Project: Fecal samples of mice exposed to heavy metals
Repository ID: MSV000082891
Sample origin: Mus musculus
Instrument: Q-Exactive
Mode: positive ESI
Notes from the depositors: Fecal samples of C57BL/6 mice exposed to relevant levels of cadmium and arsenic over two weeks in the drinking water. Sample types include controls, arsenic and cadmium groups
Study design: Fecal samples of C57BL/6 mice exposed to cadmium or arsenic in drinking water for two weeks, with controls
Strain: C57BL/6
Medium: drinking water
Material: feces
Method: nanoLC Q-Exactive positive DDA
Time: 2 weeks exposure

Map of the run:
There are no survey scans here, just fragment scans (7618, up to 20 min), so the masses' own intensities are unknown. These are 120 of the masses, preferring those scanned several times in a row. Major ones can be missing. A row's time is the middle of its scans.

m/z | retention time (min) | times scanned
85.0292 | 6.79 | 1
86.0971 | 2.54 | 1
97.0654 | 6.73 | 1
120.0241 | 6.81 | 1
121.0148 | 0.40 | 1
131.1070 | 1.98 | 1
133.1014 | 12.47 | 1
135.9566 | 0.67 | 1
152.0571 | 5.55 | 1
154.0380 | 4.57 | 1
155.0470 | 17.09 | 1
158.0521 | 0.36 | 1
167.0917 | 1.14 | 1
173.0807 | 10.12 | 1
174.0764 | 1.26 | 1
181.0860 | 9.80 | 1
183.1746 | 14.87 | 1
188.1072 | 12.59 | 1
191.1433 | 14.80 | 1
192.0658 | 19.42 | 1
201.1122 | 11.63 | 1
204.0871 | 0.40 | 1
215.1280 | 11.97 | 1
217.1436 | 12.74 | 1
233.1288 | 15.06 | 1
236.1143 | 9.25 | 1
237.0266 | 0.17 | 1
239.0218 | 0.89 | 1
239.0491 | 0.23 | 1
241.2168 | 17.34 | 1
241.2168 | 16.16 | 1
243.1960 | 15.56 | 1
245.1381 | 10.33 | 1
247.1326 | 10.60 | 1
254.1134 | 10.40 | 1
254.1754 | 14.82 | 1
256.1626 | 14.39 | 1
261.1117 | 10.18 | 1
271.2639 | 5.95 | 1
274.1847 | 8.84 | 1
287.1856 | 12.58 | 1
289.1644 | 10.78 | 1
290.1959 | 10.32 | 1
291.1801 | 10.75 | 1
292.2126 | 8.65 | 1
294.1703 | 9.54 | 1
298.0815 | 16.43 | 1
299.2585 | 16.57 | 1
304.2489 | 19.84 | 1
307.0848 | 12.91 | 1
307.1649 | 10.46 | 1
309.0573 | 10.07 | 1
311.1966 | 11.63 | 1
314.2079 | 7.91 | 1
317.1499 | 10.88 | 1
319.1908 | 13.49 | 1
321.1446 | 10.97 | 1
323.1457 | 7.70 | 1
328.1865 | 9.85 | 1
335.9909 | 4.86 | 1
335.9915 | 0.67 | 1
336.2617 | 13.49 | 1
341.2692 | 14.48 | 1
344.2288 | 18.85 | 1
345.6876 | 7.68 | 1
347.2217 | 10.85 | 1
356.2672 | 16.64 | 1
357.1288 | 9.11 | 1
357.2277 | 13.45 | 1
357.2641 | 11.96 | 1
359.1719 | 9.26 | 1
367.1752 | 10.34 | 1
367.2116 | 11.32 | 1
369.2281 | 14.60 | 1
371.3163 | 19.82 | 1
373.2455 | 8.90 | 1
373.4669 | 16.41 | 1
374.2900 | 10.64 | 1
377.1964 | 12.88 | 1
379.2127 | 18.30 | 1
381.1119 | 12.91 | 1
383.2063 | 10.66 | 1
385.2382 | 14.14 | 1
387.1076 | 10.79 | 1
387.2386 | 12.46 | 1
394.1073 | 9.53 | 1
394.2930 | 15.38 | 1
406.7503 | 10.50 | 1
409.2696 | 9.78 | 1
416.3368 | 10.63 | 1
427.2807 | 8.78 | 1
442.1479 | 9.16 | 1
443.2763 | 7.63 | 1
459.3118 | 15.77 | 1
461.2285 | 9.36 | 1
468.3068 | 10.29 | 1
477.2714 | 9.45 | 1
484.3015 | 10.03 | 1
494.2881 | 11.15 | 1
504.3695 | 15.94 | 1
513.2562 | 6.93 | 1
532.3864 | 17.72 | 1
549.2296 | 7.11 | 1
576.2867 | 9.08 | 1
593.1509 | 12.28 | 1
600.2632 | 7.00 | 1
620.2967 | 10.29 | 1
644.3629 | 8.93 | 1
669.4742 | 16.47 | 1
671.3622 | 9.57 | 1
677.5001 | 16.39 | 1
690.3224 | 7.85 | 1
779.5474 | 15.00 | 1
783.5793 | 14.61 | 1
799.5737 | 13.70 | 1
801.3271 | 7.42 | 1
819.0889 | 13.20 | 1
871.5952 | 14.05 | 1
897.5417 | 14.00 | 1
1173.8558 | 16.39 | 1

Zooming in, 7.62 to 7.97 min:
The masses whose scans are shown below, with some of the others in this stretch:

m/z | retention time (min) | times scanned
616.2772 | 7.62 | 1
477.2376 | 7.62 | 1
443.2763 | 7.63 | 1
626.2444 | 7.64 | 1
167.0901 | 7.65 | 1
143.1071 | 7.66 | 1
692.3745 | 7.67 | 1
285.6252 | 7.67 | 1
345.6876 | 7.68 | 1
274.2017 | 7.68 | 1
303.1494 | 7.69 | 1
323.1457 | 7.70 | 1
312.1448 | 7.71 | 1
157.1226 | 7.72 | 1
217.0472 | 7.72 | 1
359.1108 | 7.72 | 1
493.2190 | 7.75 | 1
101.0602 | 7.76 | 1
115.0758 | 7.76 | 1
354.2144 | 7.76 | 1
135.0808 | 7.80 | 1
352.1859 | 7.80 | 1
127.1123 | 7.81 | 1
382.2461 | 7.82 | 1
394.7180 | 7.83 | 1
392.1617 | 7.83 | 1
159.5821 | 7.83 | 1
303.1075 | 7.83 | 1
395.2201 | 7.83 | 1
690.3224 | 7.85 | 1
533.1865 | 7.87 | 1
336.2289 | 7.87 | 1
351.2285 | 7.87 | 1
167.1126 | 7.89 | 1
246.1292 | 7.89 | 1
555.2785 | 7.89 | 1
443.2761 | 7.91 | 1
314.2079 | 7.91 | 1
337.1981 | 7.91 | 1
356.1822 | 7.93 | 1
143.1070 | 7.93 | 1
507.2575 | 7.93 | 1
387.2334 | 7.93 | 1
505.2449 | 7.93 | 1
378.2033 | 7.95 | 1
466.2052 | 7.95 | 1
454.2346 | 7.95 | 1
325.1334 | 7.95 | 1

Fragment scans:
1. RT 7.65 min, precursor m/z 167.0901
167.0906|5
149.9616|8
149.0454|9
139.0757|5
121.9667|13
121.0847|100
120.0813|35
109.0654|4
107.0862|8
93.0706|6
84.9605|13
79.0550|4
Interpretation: Ion formula C9H12NO2+; adduct and structure open. The selected precursor is its M+1 isotope peak.

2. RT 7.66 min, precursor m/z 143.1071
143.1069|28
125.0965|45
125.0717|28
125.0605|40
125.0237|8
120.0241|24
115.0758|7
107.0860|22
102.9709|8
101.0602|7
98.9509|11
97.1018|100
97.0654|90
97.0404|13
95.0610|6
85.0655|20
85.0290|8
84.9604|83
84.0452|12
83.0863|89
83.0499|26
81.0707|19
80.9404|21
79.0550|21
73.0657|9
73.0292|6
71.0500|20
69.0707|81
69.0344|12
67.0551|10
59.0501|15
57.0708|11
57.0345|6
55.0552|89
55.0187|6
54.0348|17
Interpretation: C8H15O2+; most likely C8H14O2 as [M+H]+. No structure assigned.
Peak formulas, by exact mass:
- 143.1069 C8H15O2+ (precursor)
- 125.0965 C8H13O+
- 115.0758 C6H11O2+
- 107.0860 C8H11+
- 101.0602 C5H9O2+
- 97.1018 C7H13+
- 97.0654 C6H9O+
- 85.0655 C5H9O+
- 85.0290 C4H5O2+
- 83.0863 C6H11+
- 83.0499 C5H7O+
- 81.0707 C6H9+
- 79.0550 C6H7+
- 73.0657 C4H9O+
- 73.0292 C3H5O2+
- 71.0500 C4H7O+
- 69.0707 C5H9+
- 69.0344 C4H5O+
- 67.0551 C5H7+
- 59.0501 C3H7O+
- 57.0708 C4H9+
- 57.0345 C3H5O+
- 55.0552 C4H7+
- 55.0187 C3H3O+

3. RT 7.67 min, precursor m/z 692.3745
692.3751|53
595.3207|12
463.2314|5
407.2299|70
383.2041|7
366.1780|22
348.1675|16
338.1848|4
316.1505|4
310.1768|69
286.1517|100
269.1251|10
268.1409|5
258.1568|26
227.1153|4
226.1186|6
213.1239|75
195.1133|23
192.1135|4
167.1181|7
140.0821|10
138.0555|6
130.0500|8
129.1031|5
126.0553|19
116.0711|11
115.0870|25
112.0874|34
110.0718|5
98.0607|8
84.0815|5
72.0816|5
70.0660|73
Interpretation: C31H50N9O9+; most likely C31H49N9O9 as [M+H]+. No structure assigned.
Peak formulas, by exact mass:
- 692.3751 C31H50N9O9+ (precursor)
- 595.3207 C26H43N8O8+
- 463.2314 C21H31N6O6+
- 310.1768 C15H24N3O4+
- 258.1568 C10H20N5O3+
- 227.1153 C9H15N4O3+
- 213.1239 C10H17N2O3+
- 195.1133 C10H15N2O2+
- 192.1135 C10H14N3O+
- 167.1181 C9H15N2O+
- 140.0821 C6H10N3O+
- 138.0555 C7H8NO2+
- 130.0500 C5H8NO3+
- 129.1031 C6H13N2O+
- 126.0553 C6H8NO2+
- 116.0711 C5H10NO2+
- 115.0870 C5H11N2O+
- 112.0874 C5H10N3+
- 110.0718 C5H8N3+
- 98.0607 C5H8NO+
- 84.0815 C5H10N+
- 72.0816 C4H10N+
- 70.0660 C4H8N+

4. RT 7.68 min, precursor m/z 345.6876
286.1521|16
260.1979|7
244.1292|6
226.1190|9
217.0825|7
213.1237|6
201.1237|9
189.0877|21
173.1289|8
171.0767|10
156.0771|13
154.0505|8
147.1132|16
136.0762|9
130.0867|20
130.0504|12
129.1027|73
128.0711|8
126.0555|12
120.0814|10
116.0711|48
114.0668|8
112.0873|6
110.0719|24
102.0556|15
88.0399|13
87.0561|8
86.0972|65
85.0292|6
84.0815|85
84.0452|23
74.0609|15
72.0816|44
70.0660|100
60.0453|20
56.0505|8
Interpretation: Fragments with one fitting formula: 130.0504 C5H8NO3+, 128.0711 C6H10NO2+, 126.0555 C6H8NO2+, 120.0814 C8H10N+, 116.0711 C5H10NO2+, 114.0668 C4H8N3O+, 112.0873 C5H10N3+, 110.0719 C5H8N3+, 102.0556 C4H8NO2+, 88.0399 C3H6NO2+, 87.0561 C3H7N2O+, 86.0972 C5H12N+, 85.0292 C4H5O2+, 84.0815 C5H10N+, 84.0452 C4H6NO+, 74.0609 C3H8NO+, 72.0816 C4H10N+, 70.0660 C4H8N+, 60.0453 C2H6NO+, 56.0505 C3H6N+. Often a marker: 110.0719 (histidine immonium), 84.0815 (lysine or pipecolate immonium), 84.0452 (glutamate or glutamine fragment); isomers are possible.

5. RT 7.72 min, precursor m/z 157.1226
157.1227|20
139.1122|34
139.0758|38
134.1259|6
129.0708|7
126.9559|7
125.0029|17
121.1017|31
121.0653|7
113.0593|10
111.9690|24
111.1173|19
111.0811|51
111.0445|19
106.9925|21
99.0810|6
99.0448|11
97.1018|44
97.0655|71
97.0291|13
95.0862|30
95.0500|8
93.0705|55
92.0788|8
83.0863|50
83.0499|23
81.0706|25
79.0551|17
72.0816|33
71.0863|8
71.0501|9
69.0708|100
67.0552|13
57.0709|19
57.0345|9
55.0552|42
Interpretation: C9H17O2+; most likely C9H16O2 as [M+H]+. No structure assigned.
Peak formulas, by exact mass:
- 157.1227 C9H17O2+ (precursor)
- 139.1122 C9H15O+
- 121.1017 C9H13+
- 113.0593 C6H9O2+
- 111.1173 C8H15+
- 111.0811 C7H11O+
- 99.0810 C6H11O+
- 99.0448 C5H7O2+
- 97.1018 C7H13+
- 97.0655 C6H9O+
- 95.0862 C7H11+
- 95.0500 C6H7O+
- 93.0705 C7H9+
- 83.0863 C6H11+
- 83.0499 C5H7O+
- 81.0706 C6H9+
- 79.0551 C6H7+
- 71.0863 C5H11+
- 71.0501 C4H7O+
- 69.0708 C5H9+
- 67.0552 C5H7+
- 57.0709 C4H9+
- 57.0345 C3H5O+
- 55.0552 C4H7+

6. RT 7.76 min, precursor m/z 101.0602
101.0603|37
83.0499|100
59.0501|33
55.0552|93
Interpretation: Ion formula C5H9O2+; adduct and structure open. Likely class: Lactones.
Peak formulas, by exact mass:
- 101.0603 C5H9O2+ (precursor)
- 83.0499 C5H7O+
- 59.0501 C3H7O+
- 55.0552 C4H7+

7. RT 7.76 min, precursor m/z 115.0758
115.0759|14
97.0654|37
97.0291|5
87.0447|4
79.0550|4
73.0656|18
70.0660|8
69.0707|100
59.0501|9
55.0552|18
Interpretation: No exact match. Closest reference: Mevalolactone, CC1(O)CCOC(=O)C1 ([M+H]+ 131.0703), shifted by -15.9949 (-O). 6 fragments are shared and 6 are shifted. So [M+H]+ of C6H10O2. Reads as one oxygen fewer (a deoxy form). Treat the relationship as a lead only.
Peak formulas, by exact mass:
- 115.0759 C6H11O2+ (precursor)
- 97.0654 C6H9O+
- 87.0447 C4H7O2+
- 79.0550 C6H7+
- 73.0656 C4H9O+
- 69.0707 C5H9+
- 59.0501 C3H7O+
- 55.0552 C4H7+

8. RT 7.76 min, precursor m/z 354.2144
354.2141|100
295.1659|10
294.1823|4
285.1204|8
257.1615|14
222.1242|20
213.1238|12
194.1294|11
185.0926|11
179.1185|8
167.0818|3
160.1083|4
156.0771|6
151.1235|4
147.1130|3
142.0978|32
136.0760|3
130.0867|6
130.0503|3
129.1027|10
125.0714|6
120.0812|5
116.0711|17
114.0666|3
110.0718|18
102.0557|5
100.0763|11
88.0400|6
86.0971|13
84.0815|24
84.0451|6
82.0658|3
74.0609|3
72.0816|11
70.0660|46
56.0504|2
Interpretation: C16H28N5O4+; most likely C16H27N5O4 as [M+H]+. No structure assigned.
Peak formulas, by exact mass:
- 354.2141 C16H28N5O4+ (precursor)
- 295.1659 C15H23N2O4+
- 294.1823 C15H24N3O3+
- 257.1615 C11H21N4O3+
- 222.1242 C11H16N3O2+
- 213.1238 C10H17N2O3+
- 194.1294 C10H16N3O+
- 185.0926 C8H13N2O3+
- 179.1185 C10H15N2O+
- 167.0818 C8H11N2O2+
- 160.1083 C6H14N3O2+
- 156.0771 C6H10N3O2+
- 151.1235 C9H15N2+
- 147.1130 C6H15N2O2+
- 142.0978 C6H12N3O+
- 136.0760 C8H10NO+
- 130.0867 C6H12NO2+
- 130.0503 C5H8NO3+
- 129.1027 C6H13N2O+
- 125.0714 C6H9N2O+
- 120.0812 C8H10N+
- 116.0711 C5H10NO2+
- 114.0666 C4H8N3O+
- 110.0718 C5H8N3+
- 102.0557 C4H8NO2+
- 100.0763 C5H10NO+
- 88.0400 C3H6NO2+
- 86.0971 C5H12N+
- 84.0815 C5H10N+
- 84.0451 C4H6NO+
- 82.0658 C5H8N+
- 74.0609 C3H8NO+
- 72.0816 C4H10N+
- 70.0660 C4H8N+
- 56.0504 C3H6N+

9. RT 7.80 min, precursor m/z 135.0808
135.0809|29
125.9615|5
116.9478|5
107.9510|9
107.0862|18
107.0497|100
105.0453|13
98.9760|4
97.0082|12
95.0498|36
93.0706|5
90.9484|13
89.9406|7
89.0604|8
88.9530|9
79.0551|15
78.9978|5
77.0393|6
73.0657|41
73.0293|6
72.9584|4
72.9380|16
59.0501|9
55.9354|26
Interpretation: Ion formula C9H11O+; adduct and structure open.
Peak formulas, by exact mass:
- 135.0809 C9H11O+ (precursor)
- 107.0862 C8H11+
- 107.0497 C7H7O+
- 95.0498 C6H7O+
- 93.0706 C7H9+
- 79.0551 C6H7+
- 77.0393 C6H5+
- 59.0501 C3H7O+

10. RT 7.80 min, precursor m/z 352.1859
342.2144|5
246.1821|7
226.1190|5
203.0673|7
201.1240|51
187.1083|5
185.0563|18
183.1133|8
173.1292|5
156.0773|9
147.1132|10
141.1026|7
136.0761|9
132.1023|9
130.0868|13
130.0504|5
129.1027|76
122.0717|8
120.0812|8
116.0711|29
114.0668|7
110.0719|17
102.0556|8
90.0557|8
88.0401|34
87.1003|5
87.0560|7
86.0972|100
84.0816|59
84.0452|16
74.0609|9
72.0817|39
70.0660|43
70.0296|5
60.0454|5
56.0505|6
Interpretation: C17H26N3O5+; most likely C17H25N3O5 as [M+H]+. No structure assigned.
Peak formulas, by exact mass:
- 226.1190 C10H16N3O3+
- 203.0673 C7H11N2O5+
- 201.1240 C9H17N2O3+
- 187.1083 C8H15N2O3+
- 185.0563 C7H9N2O4+
- 183.1133 C9H15N2O2+
- 173.1292 C8H17N2O2+
- 156.0773 C6H10N3O2+
- 147.1132 C6H15N2O2+
- 141.1026 C7H13N2O+
- 136.0761 C8H10NO+
- 132.1023 C6H14NO2+
- 130.0868 C6H12NO2+
- 130.0504 C5H8NO3+
- 129.1027 C6H13N2O+
- 122.0717 C6H8N3+
- 120.0812 C8H10N+
- 116.0711 C5H10NO2+
- 114.0668 C4H8N3O+
- 110.0719 C5H8N3+
- 102.0556 C4H8NO2+
- 90.0557 C3H8NO2+
- 88.0401 C3H6NO2+
- 87.0560 C3H7N2O+
- 86.0972 C5H12N+
- 84.0816 C5H10N+
- 84.0452 C4H6NO+
- 74.0609 C3H8NO+
- 72.0817 C4H10N+
- 70.0660 C4H8N+
- 70.0296 C3H4NO+
- 60.0454 C2H6NO+
- 56.0505 C3H6N+
Ranked candidates for C17H25N3O5 [M+H]+:
- Gly-Leu-Tyr, CC(C)CC(NC(=O)CN)C(=O)NC(Cc1ccc(O)cc1)C(=O)O (14%)
- Gly-Ile-Tyr, CCC(C)C(NC(=O)CN)C(=O)NC(Cc1ccc(O)cc1)C(=O)O (5%)
- none of these (81%)

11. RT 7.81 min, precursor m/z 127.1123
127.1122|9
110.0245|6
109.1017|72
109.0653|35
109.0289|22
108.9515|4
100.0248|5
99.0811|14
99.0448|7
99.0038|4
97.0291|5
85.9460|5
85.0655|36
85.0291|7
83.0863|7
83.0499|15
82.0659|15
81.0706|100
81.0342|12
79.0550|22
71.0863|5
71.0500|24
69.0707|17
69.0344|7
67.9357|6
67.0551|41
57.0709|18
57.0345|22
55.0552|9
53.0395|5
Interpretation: Ion formula C8H15O+; adduct and structure open.
Peak formulas, by exact mass:
- 127.1122 C8H15O+ (precursor)
- 109.1017 C8H13+
- 99.0811 C6H11O+
- 85.0655 C5H9O+
- 83.0863 C6H11+
- 83.0499 C5H7O+
- 81.0706 C6H9+
- 79.0550 C6H7+
- 71.0863 C5H11+
- 71.0500 C4H7O+
- 69.0707 C5H9+
- 69.0344 C4H5O+
- 67.0551 C5H7+
- 57.0709 C4H9+
- 57.0345 C3H5O+
- 55.0552 C4H7+
- 53.0395 C4H5+

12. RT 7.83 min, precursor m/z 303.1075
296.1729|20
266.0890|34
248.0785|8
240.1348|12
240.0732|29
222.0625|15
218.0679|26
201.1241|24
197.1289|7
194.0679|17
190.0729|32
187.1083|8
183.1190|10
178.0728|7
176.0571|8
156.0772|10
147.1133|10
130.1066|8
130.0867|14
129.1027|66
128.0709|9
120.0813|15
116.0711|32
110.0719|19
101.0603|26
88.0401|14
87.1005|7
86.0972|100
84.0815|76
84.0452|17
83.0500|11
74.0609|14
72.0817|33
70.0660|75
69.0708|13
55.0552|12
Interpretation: Fragments with one fitting formula: 156.0772 C6H10N3O2+, 147.1133 C6H15N2O2+, 120.0813 C8H10N+, 116.0711 C5H10NO2+, 110.0719 C5H8N3+, 101.0603 C5H9O2+, 88.0401 C3H6NO2+, 86.0972 C5H12N+, 84.0815 C5H10N+, 84.0452 C4H6NO+, 83.0500 C5H7O+, 74.0609 C3H8NO+, 72.0817 C4H10N+, 70.0660 C4H8N+, 69.0708 C5H9+, 55.0552 C4H7+. Often a marker: 110.0719 (histidine immonium), 86.0972 (leucine or isoleucine immonium), 84.0815 (lysine or pipecolate immonium); isomers are possible.

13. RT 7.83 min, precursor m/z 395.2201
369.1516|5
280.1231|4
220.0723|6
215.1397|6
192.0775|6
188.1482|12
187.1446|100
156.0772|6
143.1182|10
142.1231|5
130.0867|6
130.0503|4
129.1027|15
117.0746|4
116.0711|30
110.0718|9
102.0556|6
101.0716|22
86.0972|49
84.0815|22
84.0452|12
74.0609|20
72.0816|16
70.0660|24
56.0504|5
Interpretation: Fragments with one fitting formula: 156.0772 C6H10N3O2+, 116.0711 C5H10NO2+, 110.0718 C5H8N3+, 102.0556 C4H8NO2+, 101.0716 C4H9N2O+, 86.0972 C5H12N+, 84.0815 C5H10N+, 84.0452 C4H6NO+, 74.0609 C3H8NO+, 72.0816 C4H10N+, 70.0660 C4H8N+, 56.0504 C3H6N+. Often a marker: 86.0972 (leucine or isoleucine immonium), 84.0815 (lysine or pipecolate immonium), 70.0660 (proline immonium); isomers are possible. Ranked ion formulas (unconfirmed): C21H27N6O2+ 0.16.

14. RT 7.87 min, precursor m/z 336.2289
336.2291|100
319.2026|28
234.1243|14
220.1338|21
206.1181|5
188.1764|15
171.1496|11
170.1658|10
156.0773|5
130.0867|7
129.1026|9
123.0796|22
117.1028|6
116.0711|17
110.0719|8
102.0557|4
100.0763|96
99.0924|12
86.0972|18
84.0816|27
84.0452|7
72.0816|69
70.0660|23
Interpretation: C18H30N3O3+; most likely C18H29N3O3 as [M+H]+. No structure assigned.
Peak formulas, by exact mass:
- 336.2291 C18H30N3O3+ (precursor)
- 319.2026 C18H27N2O3+
- 234.1243 C12H16N3O2+
- 220.1338 C13H18NO2+
- 206.1181 C12H16NO2+
- 188.1764 C9H22N3O+
- 171.1496 C9H19N2O+
- 170.1658 C9H20N3+
- 156.0773 C6H10N3O2+
- 130.0867 C6H12NO2+
- 129.1026 C6H13N2O+
- 123.0796 C6H9N3+•
- 117.1028 C5H13N2O+
- 116.0711 C5H10NO2+
- 110.0719 C5H8N3+
- 102.0557 C4H8NO2+
- 100.0763 C5H10NO+
- 99.0924 C5H11N2+
- 86.0972 C5H12N+
- 84.0816 C5H10N+
- 84.0452 C4H6NO+
- 72.0816 C4H10N+
- 70.0660 C4H8N+
Ranked candidates for C18H29N3O3 [M+H]+:
- CC(=O)NCCCNCCCCNC(=O)CCc1ccc(O)cc1 (in silico) (13%)
- CC(=O)NCCCCNCCCNC(=O)CCc1ccc(O)cc1 (in silico) (3%)
- none of these (84%)

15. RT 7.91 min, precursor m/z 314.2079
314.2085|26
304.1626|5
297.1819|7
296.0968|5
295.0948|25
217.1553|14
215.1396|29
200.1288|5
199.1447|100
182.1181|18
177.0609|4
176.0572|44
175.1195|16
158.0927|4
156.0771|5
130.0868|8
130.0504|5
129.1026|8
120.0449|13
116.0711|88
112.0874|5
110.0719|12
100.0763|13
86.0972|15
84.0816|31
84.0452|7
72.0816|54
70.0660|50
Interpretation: C15H28N3O4+; most likely C15H27N3O4 as [M+H]+. No structure assigned.
Peak formulas, by exact mass:
- 314.2085 C15H28N3O4+ (precursor)
- 297.1819 C15H25N2O4+
- 217.1553 C10H21N2O3+
- 215.1396 C10H19N2O3+
- 200.1288 C10H18NO3+
- 199.1447 C10H19N2O2+
- 182.1181 C10H16NO2+
- 158.0927 C6H12N3O2+
- 156.0771 C6H10N3O2+
- 130.0868 C6H12NO2+
- 130.0504 C5H8NO3+
- 129.1026 C6H13N2O+
- 120.0449 C7H6NO+
- 116.0711 C5H10NO2+
- 112.0874 C5H10N3+
- 110.0719 C5H8N3+
- 100.0763 C5H10NO+
- 86.0972 C5H12N+
- 84.0816 C5H10N+
- 84.0452 C4H6NO+
- 72.0816 C4H10N+
- 70.0660 C4H8N+

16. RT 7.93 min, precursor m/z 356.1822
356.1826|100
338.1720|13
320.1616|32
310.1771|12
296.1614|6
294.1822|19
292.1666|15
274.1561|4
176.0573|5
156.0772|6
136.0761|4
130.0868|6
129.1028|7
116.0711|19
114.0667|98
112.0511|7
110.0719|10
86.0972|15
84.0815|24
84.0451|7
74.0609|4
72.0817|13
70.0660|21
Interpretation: Ion formula C16H26N3O6+; adduct and structure open.
Peak formulas, by exact mass:
- 356.1826 C16H26N3O6+ (precursor)
- 338.1720 C16H24N3O5+
- 320.1616 C16H22N3O4+
- 310.1771 C15H24N3O4+
- 296.1614 C14H22N3O4+
- 294.1822 C15H24N3O3+
- 292.1666 C15H22N3O3+
- 274.1561 C15H20N3O2+
- 156.0772 C6H10N3O2+
- 136.0761 C8H10NO+
- 130.0868 C6H12NO2+
- 129.1028 C6H13N2O+
- 114.0667 C4H8N3O+
- 112.0511 C4H6N3O+
- 110.0719 C5H8N3+
- 86.0972 C5H12N+
- 84.0815 C5H10N+
- 84.0451 C4H6NO+
- 74.0609 C3H8NO+
- 72.0817 C4H10N+
- 70.0660 C4H8N+

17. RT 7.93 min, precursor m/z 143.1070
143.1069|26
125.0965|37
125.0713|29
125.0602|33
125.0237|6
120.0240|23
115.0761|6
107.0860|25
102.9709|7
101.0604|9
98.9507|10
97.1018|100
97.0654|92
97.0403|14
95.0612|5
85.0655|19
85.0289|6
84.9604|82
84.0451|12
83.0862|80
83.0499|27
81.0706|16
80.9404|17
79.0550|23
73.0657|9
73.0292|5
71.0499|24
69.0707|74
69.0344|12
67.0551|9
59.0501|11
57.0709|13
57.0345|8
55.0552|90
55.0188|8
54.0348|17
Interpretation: C8H15O2+; most likely C8H14O2 as [M+H]+. No structure assigned.
Peak formulas, by exact mass:
- 143.1069 C8H15O2+ (precursor)
- 125.0965 C8H13O+
- 115.0761 C6H11O2+
- 107.0860 C8H11+
- 101.0604 C5H9O2+
- 97.1018 C7H13+
- 97.0654 C6H9O+
- 85.0655 C5H9O+
- 85.0289 C4H5O2+
- 83.0862 C6H11+
- 83.0499 C5H7O+
- 81.0706 C6H9+
- 79.0550 C6H7+
- 73.0657 C4H9O+
- 73.0292 C3H5O2+
- 71.0499 C4H7O+
- 69.0707 C5H9+
- 69.0344 C4H5O+
- 67.0551 C5H7+
- 59.0501 C3H7O+
- 57.0709 C4H9+
- 57.0345 C3H5O+
- 55.0552 C4H7+
- 55.0188 C3H3O+

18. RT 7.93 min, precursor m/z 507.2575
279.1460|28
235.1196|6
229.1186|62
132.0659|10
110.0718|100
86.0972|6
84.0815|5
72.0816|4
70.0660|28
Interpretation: Fragments with one fitting formula: 132.0659 C5H10NO3+, 110.0718 C5H8N3+, 86.0972 C5H12N+, 84.0815 C5H10N+, 70.0660 C4H8N+. Often a marker: 110.0718 (histidine immonium), 70.0660 (proline immonium); isomers are possible. Ranked ion formulas (unconfirmed): C23H35N6O7+ 0.08.

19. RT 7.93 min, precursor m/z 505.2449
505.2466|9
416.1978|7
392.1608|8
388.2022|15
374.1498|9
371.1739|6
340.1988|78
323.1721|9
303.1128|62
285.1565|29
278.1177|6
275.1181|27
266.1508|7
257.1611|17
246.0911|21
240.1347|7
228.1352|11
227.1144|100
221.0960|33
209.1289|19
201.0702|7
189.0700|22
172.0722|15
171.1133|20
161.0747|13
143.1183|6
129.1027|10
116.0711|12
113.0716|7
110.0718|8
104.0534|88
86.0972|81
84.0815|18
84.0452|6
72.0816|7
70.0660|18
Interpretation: C20H37N6O7S+; most likely C20H36N6O7S as [M+H]+. No structure assigned. Likely class: Polypeptides.
Peak formulas, by exact mass:
- 505.2466 C20H37N6O7S+ (precursor)
- 416.1978 C17H30N5O5S+
- 392.1608 C14H26N5O6S+
- 388.2022 C16H30N5O4S+
- 374.1498 C14H24N5O5S+
- 340.1988 C15H26N5O4+
- 323.1721 C15H23N4O4+
- 303.1128 C11H19N4O4S+
- 285.1565 C12H21N4O4+
- 266.1508 C13H20N3O3+
- 257.1611 C11H21N4O3+
- 240.1347 C11H18N3O3+
- 228.1352 C10H18N3O3+
- 221.0960 C8H17N2O3S+
- 209.1289 C11H17N2O2+
- 172.0722 C6H10N3O3+
- 171.1133 C8H15N2O2+
- 161.0747 C6H13N2OS+
- 143.1183 C7H15N2O+
- 129.1027 C6H13N2O+
- 116.0711 C5H10NO2+
- 113.0716 C5H9N2O+
- 110.0718 C5H8N3+
- 104.0534 C4H10NS+
- 86.0972 C5H12N+
- 84.0815 C5H10N+
- 84.0452 C4H6NO+
- 72.0816 C4H10N+
- 70.0660 C4H8N+

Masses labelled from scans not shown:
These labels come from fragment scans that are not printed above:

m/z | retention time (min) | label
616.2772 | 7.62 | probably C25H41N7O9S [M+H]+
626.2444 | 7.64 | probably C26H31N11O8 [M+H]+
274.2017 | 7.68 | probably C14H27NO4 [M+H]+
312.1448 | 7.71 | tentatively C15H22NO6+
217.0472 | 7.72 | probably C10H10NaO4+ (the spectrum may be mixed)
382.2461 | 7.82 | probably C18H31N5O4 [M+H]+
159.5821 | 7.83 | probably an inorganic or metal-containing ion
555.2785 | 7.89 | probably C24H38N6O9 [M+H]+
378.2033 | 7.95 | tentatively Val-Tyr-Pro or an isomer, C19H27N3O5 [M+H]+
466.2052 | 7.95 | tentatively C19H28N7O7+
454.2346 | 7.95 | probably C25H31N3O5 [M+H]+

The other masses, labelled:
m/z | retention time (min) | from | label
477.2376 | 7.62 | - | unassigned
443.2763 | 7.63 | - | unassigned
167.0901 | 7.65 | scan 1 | perhaps an isotope peak of C9H12NO2+
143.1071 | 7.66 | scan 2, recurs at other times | probably C8H14O2 [M+H]+ (perhaps background, or a peak's tail)
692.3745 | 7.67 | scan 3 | probably C31H49N9O9 [M+H]+
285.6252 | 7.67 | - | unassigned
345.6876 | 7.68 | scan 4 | unassigned
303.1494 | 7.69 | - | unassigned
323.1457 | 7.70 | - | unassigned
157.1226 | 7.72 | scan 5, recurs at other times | probably C9H16O2 [M+H]+ (perhaps background, or a peak's tail)
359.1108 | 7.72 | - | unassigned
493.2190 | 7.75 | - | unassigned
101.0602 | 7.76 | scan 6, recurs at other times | C5H9O2+ (perhaps background, or a peak's tail)
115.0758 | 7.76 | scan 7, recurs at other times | probably C6H10O2 [M+H]+ (perhaps background, or a peak's tail)
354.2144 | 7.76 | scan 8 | probably C16H27N5O4 [M+H]+
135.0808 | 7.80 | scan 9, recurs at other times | C9H11O+ (perhaps background, or a peak's tail)
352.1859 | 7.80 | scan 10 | probably C17H25N3O5 [M+H]+
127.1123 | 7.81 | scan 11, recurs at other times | C8H15O+ (perhaps background, or a peak's tail)
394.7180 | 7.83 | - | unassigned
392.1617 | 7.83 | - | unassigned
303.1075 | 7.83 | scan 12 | unassigned
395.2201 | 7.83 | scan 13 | unassigned
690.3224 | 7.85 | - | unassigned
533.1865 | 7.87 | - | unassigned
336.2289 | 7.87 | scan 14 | probably C18H29N3O3 [M+H]+
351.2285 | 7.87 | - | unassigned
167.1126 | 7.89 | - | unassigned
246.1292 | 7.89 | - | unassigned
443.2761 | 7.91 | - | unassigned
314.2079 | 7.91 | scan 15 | probably C15H27N3O4 [M+H]+
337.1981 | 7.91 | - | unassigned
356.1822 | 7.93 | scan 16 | C16H26N3O6+
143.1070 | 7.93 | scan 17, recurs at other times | probably C8H14O2 [M+H]+ (perhaps background, or a peak's tail)
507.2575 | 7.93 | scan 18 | unassigned
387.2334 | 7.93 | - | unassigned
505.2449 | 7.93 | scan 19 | probably C20H36N6O7S [M+H]+
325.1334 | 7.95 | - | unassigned